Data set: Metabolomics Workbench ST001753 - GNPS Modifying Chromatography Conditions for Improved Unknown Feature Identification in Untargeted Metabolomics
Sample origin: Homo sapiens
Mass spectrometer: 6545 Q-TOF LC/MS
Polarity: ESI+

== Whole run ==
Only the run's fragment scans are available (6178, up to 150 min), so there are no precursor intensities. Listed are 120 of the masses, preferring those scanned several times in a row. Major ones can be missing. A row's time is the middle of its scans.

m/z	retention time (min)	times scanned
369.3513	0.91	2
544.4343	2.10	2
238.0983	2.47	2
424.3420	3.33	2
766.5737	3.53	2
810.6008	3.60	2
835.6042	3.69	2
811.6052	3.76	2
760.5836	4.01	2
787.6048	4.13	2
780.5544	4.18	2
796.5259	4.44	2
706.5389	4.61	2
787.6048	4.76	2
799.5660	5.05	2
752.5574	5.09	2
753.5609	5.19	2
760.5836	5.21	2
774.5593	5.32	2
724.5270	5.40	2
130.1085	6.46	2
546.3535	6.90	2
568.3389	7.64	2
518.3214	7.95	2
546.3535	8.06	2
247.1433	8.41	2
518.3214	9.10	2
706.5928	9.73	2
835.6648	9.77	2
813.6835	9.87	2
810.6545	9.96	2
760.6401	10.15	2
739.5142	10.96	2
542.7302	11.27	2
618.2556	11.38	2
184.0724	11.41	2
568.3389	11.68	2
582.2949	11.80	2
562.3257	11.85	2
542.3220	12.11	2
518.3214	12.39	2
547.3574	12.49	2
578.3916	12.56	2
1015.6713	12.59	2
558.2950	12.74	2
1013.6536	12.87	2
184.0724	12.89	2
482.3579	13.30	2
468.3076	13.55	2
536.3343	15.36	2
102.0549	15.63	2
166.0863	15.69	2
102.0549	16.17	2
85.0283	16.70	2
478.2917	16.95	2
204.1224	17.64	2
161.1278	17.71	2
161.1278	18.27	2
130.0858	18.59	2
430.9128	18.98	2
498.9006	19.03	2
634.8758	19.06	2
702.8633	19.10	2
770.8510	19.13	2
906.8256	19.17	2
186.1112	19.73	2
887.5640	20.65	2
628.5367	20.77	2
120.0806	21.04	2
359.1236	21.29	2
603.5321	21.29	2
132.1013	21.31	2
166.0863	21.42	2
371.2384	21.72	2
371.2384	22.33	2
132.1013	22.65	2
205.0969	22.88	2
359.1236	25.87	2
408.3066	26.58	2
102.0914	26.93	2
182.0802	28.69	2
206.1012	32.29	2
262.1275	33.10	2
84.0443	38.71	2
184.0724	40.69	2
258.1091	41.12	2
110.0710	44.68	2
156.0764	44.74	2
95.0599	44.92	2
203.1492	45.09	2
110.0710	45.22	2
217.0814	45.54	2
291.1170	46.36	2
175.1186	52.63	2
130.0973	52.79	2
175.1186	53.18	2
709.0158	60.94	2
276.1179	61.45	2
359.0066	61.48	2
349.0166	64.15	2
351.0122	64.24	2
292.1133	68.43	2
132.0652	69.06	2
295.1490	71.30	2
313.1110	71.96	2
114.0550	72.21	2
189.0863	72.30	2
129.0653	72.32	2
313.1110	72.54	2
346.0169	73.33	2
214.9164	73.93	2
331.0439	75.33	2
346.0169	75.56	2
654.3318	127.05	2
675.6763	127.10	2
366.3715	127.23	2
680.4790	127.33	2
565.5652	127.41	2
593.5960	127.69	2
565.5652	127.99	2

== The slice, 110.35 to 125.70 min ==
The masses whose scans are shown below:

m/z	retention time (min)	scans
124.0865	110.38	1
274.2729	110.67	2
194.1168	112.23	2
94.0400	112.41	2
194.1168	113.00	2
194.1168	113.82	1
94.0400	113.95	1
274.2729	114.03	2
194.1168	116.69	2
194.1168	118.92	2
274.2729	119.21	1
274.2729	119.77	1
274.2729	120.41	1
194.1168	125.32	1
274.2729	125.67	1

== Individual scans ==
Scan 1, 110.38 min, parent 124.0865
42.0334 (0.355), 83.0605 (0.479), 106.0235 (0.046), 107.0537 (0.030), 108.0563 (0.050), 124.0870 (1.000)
Composition C6H10N3+; not identified further. Likely class: Organonitrogen compounds.
Peak formulas, by exact mass: 42.0334 = C2H4N+; 83.0605 = C4H7N2+; 108.0563 = C5H6N3+; 124.0870 = precursor

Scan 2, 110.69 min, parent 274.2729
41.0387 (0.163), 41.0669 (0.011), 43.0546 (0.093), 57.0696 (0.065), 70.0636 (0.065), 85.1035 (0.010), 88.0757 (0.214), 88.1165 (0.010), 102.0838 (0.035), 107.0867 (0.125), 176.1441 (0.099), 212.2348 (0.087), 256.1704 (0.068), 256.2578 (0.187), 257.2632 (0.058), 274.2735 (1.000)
Composition C16H36NO2+; not identified further.

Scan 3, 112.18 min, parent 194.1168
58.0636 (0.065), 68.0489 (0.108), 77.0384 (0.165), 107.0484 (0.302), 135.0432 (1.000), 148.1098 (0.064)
Composition C11H16NO2+; not identified further.
Peak formulas, by exact mass: 68.0489 = C4H6N+; 77.0384 = C6H5+; 107.0484 = C7H7O+; 135.0432 = C8H7O2+

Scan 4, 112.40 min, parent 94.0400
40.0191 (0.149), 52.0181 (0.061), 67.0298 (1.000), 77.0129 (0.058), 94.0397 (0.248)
Likely formula C4H3N3 ([M+H]+, ion C4H4N3+).
Structure candidates for C4H3N3 [M+H]+, most likely first: 2-(aminomethylidene)propanedinitrile, N#CC(C#N)=CN (0.42); 2-cyanoethanimidoyl cyanide, N#CCC(=N)C#N (0.09); 2-(cyanomethylideneamino)acetonitrile, N#CC=NCC#N (0.09); not listed (0.40)
Peak formulas, by exact mass: 52.0181 = C3H2N+; 67.0298 = C3H3N2+; 77.0129 = C4HN2+; 94.0397 = precursor

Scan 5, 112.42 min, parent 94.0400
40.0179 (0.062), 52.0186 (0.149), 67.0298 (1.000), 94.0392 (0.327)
Likely formula C4H3N3 ([M+H]+, ion C4H4N3+).
Peak formulas, by exact mass: 40.0179 = C2H2N+; 52.0186 = C3H2N+; 67.0298 = C3H3N2+; 94.0392 = precursor

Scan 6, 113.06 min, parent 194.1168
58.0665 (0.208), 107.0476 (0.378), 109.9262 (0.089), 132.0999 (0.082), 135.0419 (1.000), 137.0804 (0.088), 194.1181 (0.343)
Ion formula probably C11H16NO2+. This spectrum alone may not be enough to confirm it. Some main peaks are unassigned, so the spectrum may be mixed.

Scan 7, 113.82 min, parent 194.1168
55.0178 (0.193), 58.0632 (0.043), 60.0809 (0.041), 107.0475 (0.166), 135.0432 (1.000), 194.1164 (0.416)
Composition C11H16NO2+; not identified further.
Peak formulas, by exact mass: 55.0178 = C3H3O+; 60.0809 = C3H10N+; 135.0432 = C8H7O2+; 194.1164 = precursor

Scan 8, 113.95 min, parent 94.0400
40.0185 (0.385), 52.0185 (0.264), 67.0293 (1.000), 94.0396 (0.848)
Likely formula C4H3N3 ([M+H]+, ion C4H4N3+).
Peak formulas, by exact mass: 40.0185 = C2H2N+; 52.0185 = C3H2N+; 67.0293 = C3H3N2+; 94.0396 = precursor

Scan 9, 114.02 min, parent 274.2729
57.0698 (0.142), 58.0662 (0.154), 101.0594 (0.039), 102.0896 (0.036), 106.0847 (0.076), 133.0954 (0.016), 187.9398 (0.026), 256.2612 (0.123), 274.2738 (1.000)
Composition C16H36NO2+; not identified further.

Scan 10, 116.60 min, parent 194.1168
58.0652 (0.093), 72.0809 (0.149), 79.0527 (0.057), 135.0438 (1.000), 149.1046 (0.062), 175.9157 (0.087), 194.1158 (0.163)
Likely formula C11H15NO2 ([M+H]+, ion C11H16NO2+).
Peak formulas, by exact mass: 58.0652 = C3H8N+; 72.0809 = C4H10N+; 135.0438 = C8H7O2+; 194.1158 = precursor

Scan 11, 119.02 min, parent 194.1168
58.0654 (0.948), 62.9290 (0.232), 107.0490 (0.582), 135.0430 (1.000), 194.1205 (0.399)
Likely formula C11H15NO2 ([M+H]+, ion C11H16NO2+).
Structure candidates for C11H15NO2 [M+H]+, most likely first: Butyl 4-aminobenzoate, CCCCOC(=O)c1ccc(N)cc1 (0.36); pentyl pyridine-4-carboxylate, CCCCCOC(=O)c1ccncc1 (0.09); not listed (0.55)
Peak formulas, by exact mass: 58.0654 = C3H8N+; 107.0490 = C7H7O+; 135.0430 = C8H7O2+

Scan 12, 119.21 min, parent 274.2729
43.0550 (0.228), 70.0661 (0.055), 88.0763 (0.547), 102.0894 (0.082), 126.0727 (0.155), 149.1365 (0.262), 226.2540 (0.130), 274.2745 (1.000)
Composition C16H36NO2+; not identified further.
Peak formulas, by exact mass: 43.0550 = C3H7+; 88.0763 = C4H10NO+; 274.2745 = precursor

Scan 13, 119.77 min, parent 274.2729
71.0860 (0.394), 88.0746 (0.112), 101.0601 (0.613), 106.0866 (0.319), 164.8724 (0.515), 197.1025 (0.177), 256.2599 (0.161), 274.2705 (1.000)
Low-mass fragments fit 106.0866 C4H12NO2+, 88.0746 C4H10NO+, 71.0860 C5H11+. No confident formula. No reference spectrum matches.

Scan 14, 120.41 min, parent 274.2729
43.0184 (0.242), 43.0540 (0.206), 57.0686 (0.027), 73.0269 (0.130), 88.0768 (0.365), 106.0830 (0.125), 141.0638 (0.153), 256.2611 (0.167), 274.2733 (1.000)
Composition C16H36NO2+; not identified further.

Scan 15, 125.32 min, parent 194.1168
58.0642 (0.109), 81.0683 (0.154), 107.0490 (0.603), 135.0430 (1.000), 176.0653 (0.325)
Composition C11H16NO2+; not identified further.
Peak formulas, by exact mass: 58.0642 = C3H8N+; 107.0490 = C7H7O+; 135.0430 = C8H7O2+

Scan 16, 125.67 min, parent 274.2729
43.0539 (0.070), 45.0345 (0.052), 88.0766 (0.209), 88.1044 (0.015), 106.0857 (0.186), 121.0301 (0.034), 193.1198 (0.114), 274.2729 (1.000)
Composition C16H36NO2+; not identified further.

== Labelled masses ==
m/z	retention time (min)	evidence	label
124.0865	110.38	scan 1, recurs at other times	C6H10N3+ (perhaps background, or a peak's tail)
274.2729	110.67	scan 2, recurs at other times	probably C16H36NO2+ (perhaps background, or a peak's tail)
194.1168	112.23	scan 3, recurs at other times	C11H16NO2+ (perhaps background, or a peak's tail)
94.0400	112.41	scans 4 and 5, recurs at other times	probably C4H3N3 [M+H]+ (perhaps background, or a peak's tail)
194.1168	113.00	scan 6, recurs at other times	tentatively C11H16NO2+ (the spectrum may be mixed) (perhaps background, or a peak's tail)
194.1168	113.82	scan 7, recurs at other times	C11H16NO2+ (perhaps background, or a peak's tail)
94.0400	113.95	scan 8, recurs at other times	probably C4H3N3 [M+H]+ (perhaps background, or a peak's tail)
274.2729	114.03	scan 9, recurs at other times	probably C16H36NO2+ (perhaps background, or a peak's tail)
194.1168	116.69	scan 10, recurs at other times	probably C11H15NO2 [M+H]+ (perhaps background, or a peak's tail)
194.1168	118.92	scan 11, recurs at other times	probably C11H15NO2 [M+H]+ (perhaps background, or a peak's tail)
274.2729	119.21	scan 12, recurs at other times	C16H36NO2+ (perhaps background, or a peak's tail)
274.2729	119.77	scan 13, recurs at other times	unknown (perhaps background, or a peak's tail)
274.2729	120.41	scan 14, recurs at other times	probably C16H36NO2+ (perhaps background, or a peak's tail)
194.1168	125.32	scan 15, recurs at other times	C11H16NO2+ (perhaps background, or a peak's tail)
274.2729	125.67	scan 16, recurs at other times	probably C16H36NO2+ (perhaps background, or a peak's tail)